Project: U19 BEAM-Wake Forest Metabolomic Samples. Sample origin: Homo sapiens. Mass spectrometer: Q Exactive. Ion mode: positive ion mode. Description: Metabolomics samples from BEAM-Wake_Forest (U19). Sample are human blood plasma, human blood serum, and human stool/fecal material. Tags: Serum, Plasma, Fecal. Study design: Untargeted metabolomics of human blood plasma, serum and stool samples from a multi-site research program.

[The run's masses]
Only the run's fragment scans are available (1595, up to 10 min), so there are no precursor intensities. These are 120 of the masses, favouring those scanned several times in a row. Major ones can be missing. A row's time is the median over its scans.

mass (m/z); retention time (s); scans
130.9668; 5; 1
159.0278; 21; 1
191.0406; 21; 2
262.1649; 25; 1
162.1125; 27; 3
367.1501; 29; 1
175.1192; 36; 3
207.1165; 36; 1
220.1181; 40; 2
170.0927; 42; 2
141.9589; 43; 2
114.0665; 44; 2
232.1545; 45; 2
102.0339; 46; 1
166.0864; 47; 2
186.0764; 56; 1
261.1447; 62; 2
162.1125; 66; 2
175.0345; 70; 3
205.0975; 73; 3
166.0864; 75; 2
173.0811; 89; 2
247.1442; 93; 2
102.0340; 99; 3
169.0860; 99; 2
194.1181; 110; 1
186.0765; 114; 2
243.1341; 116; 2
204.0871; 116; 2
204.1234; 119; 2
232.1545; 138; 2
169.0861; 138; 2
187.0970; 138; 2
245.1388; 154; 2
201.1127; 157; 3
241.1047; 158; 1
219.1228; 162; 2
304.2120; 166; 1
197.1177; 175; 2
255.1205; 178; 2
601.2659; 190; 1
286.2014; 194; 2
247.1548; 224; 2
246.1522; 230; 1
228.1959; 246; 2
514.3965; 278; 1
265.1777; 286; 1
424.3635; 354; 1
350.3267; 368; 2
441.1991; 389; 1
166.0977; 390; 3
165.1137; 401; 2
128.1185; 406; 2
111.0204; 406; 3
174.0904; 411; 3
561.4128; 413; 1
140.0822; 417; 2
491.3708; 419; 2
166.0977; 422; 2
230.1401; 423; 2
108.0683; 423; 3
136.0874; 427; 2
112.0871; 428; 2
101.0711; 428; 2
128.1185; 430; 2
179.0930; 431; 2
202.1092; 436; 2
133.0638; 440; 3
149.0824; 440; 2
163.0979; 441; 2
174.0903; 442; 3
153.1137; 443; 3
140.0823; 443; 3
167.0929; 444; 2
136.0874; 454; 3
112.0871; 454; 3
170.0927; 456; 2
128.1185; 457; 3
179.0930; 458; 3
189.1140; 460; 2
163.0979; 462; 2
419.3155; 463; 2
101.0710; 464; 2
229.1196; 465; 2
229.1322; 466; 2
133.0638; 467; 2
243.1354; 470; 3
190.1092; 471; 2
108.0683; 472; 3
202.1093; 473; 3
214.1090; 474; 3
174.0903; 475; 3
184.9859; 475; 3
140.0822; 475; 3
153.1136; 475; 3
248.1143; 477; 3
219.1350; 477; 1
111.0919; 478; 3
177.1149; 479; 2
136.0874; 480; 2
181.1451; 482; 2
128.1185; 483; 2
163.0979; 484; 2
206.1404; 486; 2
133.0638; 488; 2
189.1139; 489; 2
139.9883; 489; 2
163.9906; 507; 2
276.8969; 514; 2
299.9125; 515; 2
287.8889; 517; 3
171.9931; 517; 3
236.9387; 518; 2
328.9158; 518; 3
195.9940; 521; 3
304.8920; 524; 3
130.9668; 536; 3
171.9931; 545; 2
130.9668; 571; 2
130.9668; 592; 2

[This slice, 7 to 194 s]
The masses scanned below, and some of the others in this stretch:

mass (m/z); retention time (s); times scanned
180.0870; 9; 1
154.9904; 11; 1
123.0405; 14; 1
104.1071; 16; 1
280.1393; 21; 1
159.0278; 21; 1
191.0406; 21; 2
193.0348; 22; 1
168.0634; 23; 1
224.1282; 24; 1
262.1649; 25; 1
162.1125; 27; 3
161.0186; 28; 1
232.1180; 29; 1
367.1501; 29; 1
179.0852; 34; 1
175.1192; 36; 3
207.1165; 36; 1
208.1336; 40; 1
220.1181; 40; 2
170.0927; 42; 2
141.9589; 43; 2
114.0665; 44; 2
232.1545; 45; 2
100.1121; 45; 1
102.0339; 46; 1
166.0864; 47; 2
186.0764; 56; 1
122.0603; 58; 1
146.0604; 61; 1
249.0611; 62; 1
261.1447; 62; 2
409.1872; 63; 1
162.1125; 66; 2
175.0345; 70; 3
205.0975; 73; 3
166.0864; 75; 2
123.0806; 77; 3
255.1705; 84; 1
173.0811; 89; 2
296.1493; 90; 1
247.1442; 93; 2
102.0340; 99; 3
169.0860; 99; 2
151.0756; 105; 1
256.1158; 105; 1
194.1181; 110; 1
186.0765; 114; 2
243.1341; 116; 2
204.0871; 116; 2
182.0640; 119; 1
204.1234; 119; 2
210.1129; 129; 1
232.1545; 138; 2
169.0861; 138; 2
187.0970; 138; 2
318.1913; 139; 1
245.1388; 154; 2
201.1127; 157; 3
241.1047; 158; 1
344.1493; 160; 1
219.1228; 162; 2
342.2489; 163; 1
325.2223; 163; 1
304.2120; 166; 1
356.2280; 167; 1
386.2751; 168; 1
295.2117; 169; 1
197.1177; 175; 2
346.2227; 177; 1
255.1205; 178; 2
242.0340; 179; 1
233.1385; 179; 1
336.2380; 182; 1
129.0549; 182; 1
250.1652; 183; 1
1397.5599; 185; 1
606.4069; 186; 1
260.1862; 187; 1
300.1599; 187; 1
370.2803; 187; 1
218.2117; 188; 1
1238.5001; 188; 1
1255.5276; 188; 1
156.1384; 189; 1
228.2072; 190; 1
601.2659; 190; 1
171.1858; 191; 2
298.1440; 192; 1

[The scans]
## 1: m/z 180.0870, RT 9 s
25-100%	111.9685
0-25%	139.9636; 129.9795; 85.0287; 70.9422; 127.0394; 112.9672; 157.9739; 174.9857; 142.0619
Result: Tentative composition C6H14NO5+. Much of the strong signal is not assigned to this ion.

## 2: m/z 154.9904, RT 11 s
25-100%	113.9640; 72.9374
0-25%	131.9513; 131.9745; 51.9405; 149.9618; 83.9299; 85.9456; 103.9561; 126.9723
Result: Likely inorganic or metal-containing ion.

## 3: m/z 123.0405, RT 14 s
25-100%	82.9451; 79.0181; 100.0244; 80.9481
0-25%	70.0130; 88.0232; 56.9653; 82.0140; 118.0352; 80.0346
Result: Reads as magnesium adduct ion (MgC4H7N2O+). This scan alone may not settle the call.

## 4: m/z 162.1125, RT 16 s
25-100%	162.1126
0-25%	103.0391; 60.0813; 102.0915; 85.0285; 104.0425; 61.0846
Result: The ion is C7H16NO3+.
Peak assignments:
  162.1126 C7H16NO3+ (precursor)
  103.0391 C4H7O3+ loss of C3H9N
  102.0915 C5H12NO+ loss of C2H4O2
  85.0285 C4H5O2+
  60.0813 C3H10N+

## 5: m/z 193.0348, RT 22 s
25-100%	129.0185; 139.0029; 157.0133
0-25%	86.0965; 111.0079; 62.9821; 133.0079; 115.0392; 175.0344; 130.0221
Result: Precursor loses 2 H2O to 157.0133, 3 H2O to 139.0029, CH2O2 + H2O to 129.0185. By mass alone: 129.0185 C5H5O4+, 115.0392 C5H7O3+.

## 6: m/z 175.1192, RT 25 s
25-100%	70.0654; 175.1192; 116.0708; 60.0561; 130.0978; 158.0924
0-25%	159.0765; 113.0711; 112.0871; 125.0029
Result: [M+H]+, C6H14N4O2, N=C(N)NCCCC(N)C(=O)O, Arginine [level 2].
Peak assignments:
  175.1192 C6H15N4O2+ (precursor)
  158.0924 C6H12N3O2+ loss of NH3
  130.0978 C5H12N3O+ loss of CH3NO
  116.0708 C5H10NO2+ (piece *CCCC(N)C(=O)O)
  113.0711 C5H9N2O+ loss of CH6N2O
  112.0871 C5H10N3+ loss of CH5NO2
  70.0654 C4H8N+

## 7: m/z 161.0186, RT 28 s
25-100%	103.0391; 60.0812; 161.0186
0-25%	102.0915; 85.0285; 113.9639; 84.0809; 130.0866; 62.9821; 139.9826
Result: No confident match or formula.

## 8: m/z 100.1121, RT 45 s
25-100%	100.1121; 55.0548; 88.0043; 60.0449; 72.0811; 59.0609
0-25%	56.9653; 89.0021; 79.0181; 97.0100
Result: Likely formula C6H13N ([M+H]+, ion C6H14N+).

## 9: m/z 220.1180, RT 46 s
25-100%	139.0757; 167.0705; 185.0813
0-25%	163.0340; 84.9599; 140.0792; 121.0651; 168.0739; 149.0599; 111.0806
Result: Likely formula C9H14O5 ([M+NH4]+, ion C9H18NO5+).
Chance of each structure for C9H14O5 [M+NH4]+:
  0.08 4-oxononanedioic acid, O=C(O)CCCCC(=O)CCC(=O)O
  0.05 5-oxononanedioic acid, O=C(O)CCCC(=O)CCCC(=O)O
  0.87 none of these
Peak assignments:
  185.0813 C9H13O4+ loss of H2O + NH3
  167.0705 C9H11O3+ loss of 2 H2O + NH3
  149.0599 C9H9O2+
  139.0757 C8H11O2+
  121.0651 C8H9O+
  111.0806 C7H11O+

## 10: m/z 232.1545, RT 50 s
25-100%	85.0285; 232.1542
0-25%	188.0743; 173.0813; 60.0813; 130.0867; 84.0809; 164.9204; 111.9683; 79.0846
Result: Level 3: CAR 4:0 | C11H21NO4 | [M+H]+. Branching and the place of the chain on the backbone are not determined.
Peak assignments:
  232.1542 C11H22NO4+ (precursor)
  173.0813 C8H13O4+ loss of C3H9N
  130.0867 C6H12NO2+
  85.0285 C4H5O2+
  84.0809 C5H10N+
  60.0813 C3H10N+

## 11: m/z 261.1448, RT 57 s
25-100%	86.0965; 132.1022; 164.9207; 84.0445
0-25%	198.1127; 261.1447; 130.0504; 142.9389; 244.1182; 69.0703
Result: Formula C11H20N2O5, ion [M+H]+. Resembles gamma-Glutamylleucine (CC(C)CC(NC(=O)CCC(N)C(=O)O)C(=O)O) but not peak for peak; possibly an isomer.
Peak assignments:
  261.1447 C11H21N2O5+ (precursor)
  244.1182 C11H18NO5+ loss of NH3
  198.1127 C10H16NO3+ loss of CH5NO2
  132.1022 C6H14NO2+
  130.0504 C5H8NO3+
  86.0965 C5H12N+
  84.0445 C4H6NO+

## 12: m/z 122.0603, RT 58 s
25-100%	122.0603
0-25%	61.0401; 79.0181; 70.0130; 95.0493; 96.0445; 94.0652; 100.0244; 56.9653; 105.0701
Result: Tentative composition C7H8NO+.

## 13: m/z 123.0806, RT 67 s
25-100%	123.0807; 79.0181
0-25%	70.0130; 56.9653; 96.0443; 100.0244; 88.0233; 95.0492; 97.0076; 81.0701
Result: Likely formula C8H10O ([M+H]+, ion C8H11O+).
Peak assignments:
  123.0807 C8H11O+ (precursor)
  95.0492 C6H7O+ loss of C2H4
  81.0701 C6H9+ loss of C2H2O
  79.0181 C5H3O+ loss of C3H8

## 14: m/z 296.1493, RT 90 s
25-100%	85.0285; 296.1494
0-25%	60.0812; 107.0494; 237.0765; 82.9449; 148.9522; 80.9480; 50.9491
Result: The ion is C15H22NO5+. Class: Fatty Acyls.
Chance of each structure for C15H21NO5 [M+H]+:
  0.28 4-hydroxyphenylacetoylcarnitine, C[N+](C)(C)CC(CC(=O)[O-])OC(=O)Cc1ccc(O)cc1
  0.03 C[N+](C)(C)CC(CC(=O)[O-])OC(=O)Cc1cccc(O)c1 (in silico)
  0.69 none of these
Peak assignments:
  296.1494 C15H22NO5+ (precursor)
  237.0765 C12H13O5+ loss of C3H9N
  107.0494 C7H7O+
  85.0285 C4H5O2+
  60.0812 C3H10N+

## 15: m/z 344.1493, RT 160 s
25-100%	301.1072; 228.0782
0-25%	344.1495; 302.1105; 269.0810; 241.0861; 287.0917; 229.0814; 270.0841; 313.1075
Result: The ion is C19H22NO5+.
Peak assignments:
  344.1495 C19H22NO5+ (precursor)
  301.1072 C17H17O5+ loss of C2H5N
  287.0917 C16H15O5+ loss of C3H7N
  269.0810 C16H13O4+ loss of C3H9NO
  241.0861 C15H13O3+
  228.0782 C14H12O3+•

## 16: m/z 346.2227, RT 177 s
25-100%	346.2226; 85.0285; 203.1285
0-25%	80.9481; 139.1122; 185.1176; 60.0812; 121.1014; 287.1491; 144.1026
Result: [M+H]+ of CAR 10:1;O2, C17H31NO6 (rule-based lipid annotation).
Peak assignments:
  346.2226 C17H32NO6+ (precursor)
  287.1491 C14H23O6+ loss of C3H9N
  203.1285 C10H19O4+
  185.1176 C10H17O3+
  144.1026 C7H14NO2+
  139.1122 C9H15O+
  121.1014 C9H13+
  85.0285 C4H5O2+
  60.0812 C3H10N+

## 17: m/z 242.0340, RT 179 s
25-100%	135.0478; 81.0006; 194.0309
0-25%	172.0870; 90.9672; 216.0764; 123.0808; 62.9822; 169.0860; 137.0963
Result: [M+H]+ of C7H15NO2S3, probably methyl N-(4-methylsulfonylbutyl)carbamodithioate, CSC(=S)NCCCCS(C)(=O)=O.
Chance of each structure for C7H15NO2S3 [M+H]+:
  0.70 methyl N-(4-methylsulfonylbutyl)carbamodithioate, CSC(=S)NCCCCS(C)(=O)=O
  0.30 none of these
Peak assignments:
  194.0309 C6H12NO2S2+ loss of CH4S
  135.0478 C5H11O2S+ (piece *CCCCS(C)(=O)=O)
  90.9672 C2H3S2+
  81.0006 CH5O2S+

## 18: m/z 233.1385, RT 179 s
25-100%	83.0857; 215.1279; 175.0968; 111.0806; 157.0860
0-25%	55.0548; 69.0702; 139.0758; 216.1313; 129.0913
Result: [M+H]+ of C11H20O5; a weak lead is 8-(3-hydroxypropoxy)-8-oxooctanoic acid, O=C(O)CCCCCCC(=O)OCCCO or something close to it.
Chance of each structure for C11H20O5 [M+H]+:
  0.38 8-(3-hydroxypropoxy)-8-oxooctanoic acid, O=C(O)CCCCCCC(=O)OCCCO
  0.04 CC(O)COC(=O)CCCCCCC(=O)O (in silico)
  0.58 none of these
Peak assignments:
  215.1279 C11H19O4+ loss of H2O
  175.0968 C8H15O4+ loss of C3H6O
  157.0860 C8H13O3+ loss of C3H8O2
  139.0758 C8H11O2+
  129.0913 C7H13O2+
  111.0806 C7H11O+
  83.0857 C6H11+
  69.0702 C5H9+
  55.0548 C4H7+

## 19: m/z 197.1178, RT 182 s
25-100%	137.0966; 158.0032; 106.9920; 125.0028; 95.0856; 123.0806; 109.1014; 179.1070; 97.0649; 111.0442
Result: The ion is C11H17O3+. This scan alone may not settle the call.
Peak assignments:
  179.1070 C11H15O2+ loss of H2O
  137.0966 C9H13O+ loss of C2H4O2
  123.0806 C8H11O+ loss of C3H6O2
  111.0442 C6H7O2+ loss of C5H10O
  109.1014 C8H13+ loss of C3H4O3
  97.0649 C6H9O+
  95.0856 C7H11+

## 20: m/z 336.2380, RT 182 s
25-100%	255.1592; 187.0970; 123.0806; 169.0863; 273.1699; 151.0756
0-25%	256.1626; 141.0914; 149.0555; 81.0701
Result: Likely formula C16H30O6 ([M+NH4]+, ion C16H34NO6+).
Peak assignments:
  273.1699 C14H25O5+
  255.1592 C14H23O4+
  169.0863 C9H13O3+
  151.0756 C9H11O2+
  141.0914 C8H13O2+
  123.0806 C8H11O+
  81.0701 C6H9+

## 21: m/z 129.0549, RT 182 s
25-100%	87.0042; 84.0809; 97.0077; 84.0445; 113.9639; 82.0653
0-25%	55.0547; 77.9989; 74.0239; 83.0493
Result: Precursor loses CH2O2 to 83.0493, C2H2O3 to 55.0547. By mass alone: 84.0445 C4H6NO+, 83.0493 C5H7O+, 74.0239 C2H4NO2+, 55.0547 C4H7+. Commonly read as 84.0445 (glutamate or glutamine fragment), though other structures fit.

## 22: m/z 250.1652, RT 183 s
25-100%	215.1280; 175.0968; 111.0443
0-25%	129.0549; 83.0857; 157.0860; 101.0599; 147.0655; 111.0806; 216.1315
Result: Elutes with scan 18, and together they fit one molecule, C11H20O5, as [M+H]+ there and [M+NH4]+ here. From this scan alone: [M+NH4]+ of C11H20O5; best candidate, uncertain: neopentyl glycol adipate, CC(C)(CO)COC(=O)CCCCC(=O)O.
Chance of each structure for C11H20O5 [M+NH4]+:
  0.62 neopentyl glycol adipate, CC(C)(CO)COC(=O)CCCCC(=O)O
  0.04 6-(2-hydroxypentoxy)-6-oxohexanoic acid, CCCC(O)COC(=O)CCCCC(=O)O
  0.04 6-(3-hydroxypentoxy)-6-oxohexanoic acid, CCC(O)CCOC(=O)CCCCC(=O)O
  0.03 6-(5-hydroxypentoxy)-6-oxohexanoic acid, O=C(O)CCCCC(=O)OCCCCCO
  0.27 none of these
Peak assignments:
  215.1280 C11H19O4+ loss of H2O + NH3
  175.0968 C8H15O4+ loss of C3H9NO
  157.0860 C8H13O3+
  147.0655 C6H11O4+
  129.0549 C6H9O3+
  111.0806 C7H11O+
  111.0443 C6H7O2+
  101.0599 C5H9O2+
  83.0857 C6H11+

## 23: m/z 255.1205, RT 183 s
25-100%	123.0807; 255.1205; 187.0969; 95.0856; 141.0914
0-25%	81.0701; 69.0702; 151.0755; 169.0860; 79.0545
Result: Appears at about the same time as scan 18, and together they fit one molecule, C11H20O5, as [M+H]+ there and [M+Na]+ here. [M+Na]+ of C11H20O5; a weak lead is 8-(3-hydroxypropoxy)-8-oxooctanoic acid, O=C(O)CCCCCCC(=O)OCCCO or something close to it. Another ion of the same compound would help confirm this.
Peak assignments:
  255.1205 C11H20NaO5+ (precursor)
  187.0969 C9H15O4+ loss of C2H5NaO
  169.0860 C9H13O3+
  151.0755 C9H11O2+
  141.0914 C8H13O2+
  123.0807 C8H11O+
  95.0856 C7H11+
  81.0701 C6H9+
  79.0545 C6H7+
  69.0702 C5H9+

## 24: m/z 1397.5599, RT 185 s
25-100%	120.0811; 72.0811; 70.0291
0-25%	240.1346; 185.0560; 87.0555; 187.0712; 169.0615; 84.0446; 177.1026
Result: By mass alone: 169.0615 C7H9N2O3+, 120.0811 C8H10N+, 87.0555 C3H7N2O+, 84.0446 C4H6NO+, 72.0811 C4H10N+, 70.0291 C3H4NO+. Commonly read as 120.0811 (phenylalanine immonium), though other structures fit.

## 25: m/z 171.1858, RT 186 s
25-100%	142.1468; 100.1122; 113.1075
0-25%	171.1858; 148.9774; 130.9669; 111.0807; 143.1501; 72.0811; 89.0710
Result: Likely formula C10H22N2 ([M+H]+, ion C10H23N2+).
Chance of each structure for C10H22N2 [M+H]+:
  0.17 N,N,N',N'-tetraethylethene-1,2-diamine, CCN(C=CN(CC)CC)CC
  0.83 none of these
Peak assignments:
  171.1858 C10H23N2+ (precursor)
  113.1075 C6H13N2+ loss of C4H10
  100.1122 C6H14N+ loss of C4H9N
  72.0811 C4H10N+ loss of C6H13N

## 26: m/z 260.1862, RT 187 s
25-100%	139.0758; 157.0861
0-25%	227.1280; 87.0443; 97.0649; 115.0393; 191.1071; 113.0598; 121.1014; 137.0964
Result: Likely formula C13H22O4 ([M+NH4]+, ion C13H26NO4+).
Peak assignments:
  157.0861 C8H13O3+
  139.0758 C8H11O2+
  137.0964 C9H13O+
  121.1014 C9H13+
  115.0393 C5H7O3+
  113.0598 C6H9O2+
  97.0649 C6H9O+
  87.0443 C4H7O2+

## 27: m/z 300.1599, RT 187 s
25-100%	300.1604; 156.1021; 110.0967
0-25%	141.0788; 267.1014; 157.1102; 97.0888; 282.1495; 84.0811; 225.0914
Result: Likely formula C18H21NO3 ([M+H]+, ion C18H22NO3+).
Peak assignments:
  300.1604 C18H22NO3+ (precursor)
  282.1495 C18H20NO2+ loss of H2O
  225.0914 C15H13O2+ loss of C3H9NO
  156.1021 C8H14NO2+
  110.0967 C7H12N+
  84.0811 C5H10N+

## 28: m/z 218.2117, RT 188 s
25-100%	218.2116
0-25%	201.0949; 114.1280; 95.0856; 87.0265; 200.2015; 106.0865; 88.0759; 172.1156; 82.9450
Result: Tentative composition C12H28NO2+.

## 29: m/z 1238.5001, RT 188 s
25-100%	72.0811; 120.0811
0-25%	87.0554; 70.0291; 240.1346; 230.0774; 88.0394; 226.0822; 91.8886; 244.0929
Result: By mass alone: 120.0811 C8H10N+, 88.0394 C3H6NO2+, 87.0554 C3H7N2O+, 72.0811 C4H10N+, 70.0291 C3H4NO+. Commonly read as 120.0811 (phenylalanine immonium), though other structures fit.

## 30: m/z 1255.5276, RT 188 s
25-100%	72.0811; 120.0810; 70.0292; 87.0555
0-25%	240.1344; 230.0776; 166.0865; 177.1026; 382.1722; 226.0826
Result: By mass alone: 166.0865 C9H12NO2+, 120.0810 C8H10N+, 87.0555 C3H7N2O+, 72.0811 C4H10N+, 70.0292 C3H4NO+. Commonly read as 120.0810 (phenylalanine immonium), though other structures fit.

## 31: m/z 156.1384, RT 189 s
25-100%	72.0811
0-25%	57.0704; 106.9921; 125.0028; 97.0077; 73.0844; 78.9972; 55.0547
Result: Likely formula C9H17NO ([M+H]+, ion C9H18NO+).
Peak assignments:
  72.0811 C4H10N+ loss of C5H8O
  57.0704 C4H9+ loss of C5H9NO

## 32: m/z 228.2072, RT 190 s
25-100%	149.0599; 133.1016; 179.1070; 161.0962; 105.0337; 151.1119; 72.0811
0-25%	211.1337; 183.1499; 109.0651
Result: Tentative composition C12H26N3O+. This scan alone may not settle the call. Much of the strong signal is not assigned to this ion.

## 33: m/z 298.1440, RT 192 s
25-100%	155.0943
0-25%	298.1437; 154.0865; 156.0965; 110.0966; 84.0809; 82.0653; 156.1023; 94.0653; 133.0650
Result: Tentative composition C18H20NO3+.
Peak assignments:
  298.1437 C18H20NO3+ (precursor)
  154.0865 C8H12NO2+
  110.0966 C7H12N+
  84.0809 C5H10N+
  82.0653 C5H8N+

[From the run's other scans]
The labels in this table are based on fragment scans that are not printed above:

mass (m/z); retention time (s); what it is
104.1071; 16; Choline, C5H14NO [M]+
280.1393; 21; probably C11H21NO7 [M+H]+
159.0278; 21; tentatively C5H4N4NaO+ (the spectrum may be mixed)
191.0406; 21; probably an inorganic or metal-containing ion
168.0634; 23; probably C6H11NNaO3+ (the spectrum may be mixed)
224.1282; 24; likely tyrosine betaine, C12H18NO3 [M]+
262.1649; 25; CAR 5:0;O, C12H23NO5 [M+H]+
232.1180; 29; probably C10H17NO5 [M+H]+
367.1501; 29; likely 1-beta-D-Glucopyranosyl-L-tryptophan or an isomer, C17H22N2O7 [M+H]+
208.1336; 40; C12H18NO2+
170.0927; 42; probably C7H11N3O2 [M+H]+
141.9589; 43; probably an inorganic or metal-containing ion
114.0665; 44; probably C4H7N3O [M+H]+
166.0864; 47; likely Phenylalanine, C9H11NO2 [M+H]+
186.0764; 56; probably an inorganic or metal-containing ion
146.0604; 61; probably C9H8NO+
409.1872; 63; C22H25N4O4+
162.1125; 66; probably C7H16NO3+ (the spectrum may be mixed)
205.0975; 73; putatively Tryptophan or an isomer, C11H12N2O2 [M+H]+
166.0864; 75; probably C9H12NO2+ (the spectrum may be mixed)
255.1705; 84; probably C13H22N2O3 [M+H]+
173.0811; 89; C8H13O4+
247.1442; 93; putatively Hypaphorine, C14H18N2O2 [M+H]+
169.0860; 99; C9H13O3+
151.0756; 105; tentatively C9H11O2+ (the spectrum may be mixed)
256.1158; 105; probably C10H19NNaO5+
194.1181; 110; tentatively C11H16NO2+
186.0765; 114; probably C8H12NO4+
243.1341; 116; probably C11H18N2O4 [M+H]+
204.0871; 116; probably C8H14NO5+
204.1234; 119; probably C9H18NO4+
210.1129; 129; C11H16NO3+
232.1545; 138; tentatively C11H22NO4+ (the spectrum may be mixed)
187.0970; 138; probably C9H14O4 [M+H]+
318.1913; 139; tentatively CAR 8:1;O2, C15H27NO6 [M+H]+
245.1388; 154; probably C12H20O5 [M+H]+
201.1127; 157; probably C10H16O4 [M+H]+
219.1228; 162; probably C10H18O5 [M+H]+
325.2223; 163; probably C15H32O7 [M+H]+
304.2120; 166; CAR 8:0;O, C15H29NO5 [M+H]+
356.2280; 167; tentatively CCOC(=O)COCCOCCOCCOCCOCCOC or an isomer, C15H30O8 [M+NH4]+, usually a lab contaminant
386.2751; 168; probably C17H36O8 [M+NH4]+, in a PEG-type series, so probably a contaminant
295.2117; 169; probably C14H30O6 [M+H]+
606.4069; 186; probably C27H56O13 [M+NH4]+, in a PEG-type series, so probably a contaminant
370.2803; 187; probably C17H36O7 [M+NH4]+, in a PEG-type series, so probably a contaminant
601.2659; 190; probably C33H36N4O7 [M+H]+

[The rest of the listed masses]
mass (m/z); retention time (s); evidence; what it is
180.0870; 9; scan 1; tentatively C6H14NO5+ (the spectrum may be mixed)
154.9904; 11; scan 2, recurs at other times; probably an inorganic or metal-containing ion (perhaps background, or a peak's tail)
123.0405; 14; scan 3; probably a magnesium adduct ion
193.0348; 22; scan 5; unknown
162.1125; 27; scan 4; C7H16NO3+
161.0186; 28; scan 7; unknown
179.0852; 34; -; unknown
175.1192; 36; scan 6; putatively Arginine, C6H14N4O2 [M+H]+
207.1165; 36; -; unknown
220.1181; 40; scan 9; probably C9H14O5 [M+NH4]+
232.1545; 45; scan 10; CAR 4:0, C11H21NO4 [M+H]+
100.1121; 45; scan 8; probably C6H13N [M+H]+
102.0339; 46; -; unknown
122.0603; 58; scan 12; tentatively C7H8NO+
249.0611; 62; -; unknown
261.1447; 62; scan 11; tentatively gamma-Glutamylleucine or an isomer, C11H20N2O5 [M+H]+
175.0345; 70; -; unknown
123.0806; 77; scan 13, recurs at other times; probably C8H10O [M+H]+ (perhaps background, or a peak's tail)
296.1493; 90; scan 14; C15H22NO5+
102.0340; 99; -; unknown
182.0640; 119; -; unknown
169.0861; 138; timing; probably [M+H-H2O]+ of the molecule that gives 187.0970 (C9H14O4)
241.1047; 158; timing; probably [M+Na]+ of the molecule that gives 219.1228 (C10H18O5)
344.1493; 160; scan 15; C19H22NO5+
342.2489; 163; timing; probably [M+NH4]+ of the molecule that gives 325.2223 (C15H32O7)
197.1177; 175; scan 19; probably C11H17O3+
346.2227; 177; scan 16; CAR 10:1;O2, C17H31NO6 [M+H]+
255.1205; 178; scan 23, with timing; probably [M+Na]+ of the molecule that gives 233.1385 (tentatively 8-(3-hydroxypropoxy)-8-oxooctanoic acid or an isomer)
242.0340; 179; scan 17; likely methyl N-(4-methylsulfonylbutyl)carbamodithioate, C7H15NO2S3 [M+H]+
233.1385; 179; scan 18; tentatively 8-(3-hydroxypropoxy)-8-oxooctanoic acid or an isomer, C11H20O5 [M+H]+
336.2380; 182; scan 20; probably C16H30O6 [M+NH4]+
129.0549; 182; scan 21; unknown
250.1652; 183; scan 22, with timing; tentatively neopentyl glycol adipate, C11H20O5 [M+NH4]+, usually a lab contaminant, though it may just be [M+NH4]+ of the molecule that gives 233.1385 (tentatively 8-(3-hydroxypropoxy)-8-oxooctanoic acid or an isomer)
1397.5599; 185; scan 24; unknown
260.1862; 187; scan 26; probably C13H22O4 [M+NH4]+
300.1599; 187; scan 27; probably C18H21NO3 [M+H]+
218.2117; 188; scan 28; tentatively C12H28NO2+
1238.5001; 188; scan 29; unknown
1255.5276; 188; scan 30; unknown
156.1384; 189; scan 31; probably C9H17NO [M+H]+
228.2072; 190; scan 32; tentatively C12H26N3O+ (the spectrum may be mixed)
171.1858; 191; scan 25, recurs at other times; probably C10H22N2 [M+H]+ (perhaps background, or a peak's tail)
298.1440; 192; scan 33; tentatively C18H20NO3+

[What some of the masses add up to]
- At 138 s, 2 masses probably come from one molecule, C9H14O4: 187.0970 [M+H]+ and 169.0861 [M+H-H2O]+.
- At 162 s, 2 masses probably come from one molecule, C10H18O5: 219.1228 [M+H]+ and 241.1047 [M+Na]+.
- At 163 s, 2 masses probably come from one molecule, C15H32O7: 325.2223 [M+H]+ and 342.2489 [M+NH4]+.
- At 179 s, 2 masses probably come from one molecule, tentatively 8-(3-hydroxypropoxy)-8-oxooctanoic acid or an isomer (C11H20O5): 233.1385 [M+H]+ and 255.1205 [M+Na]+.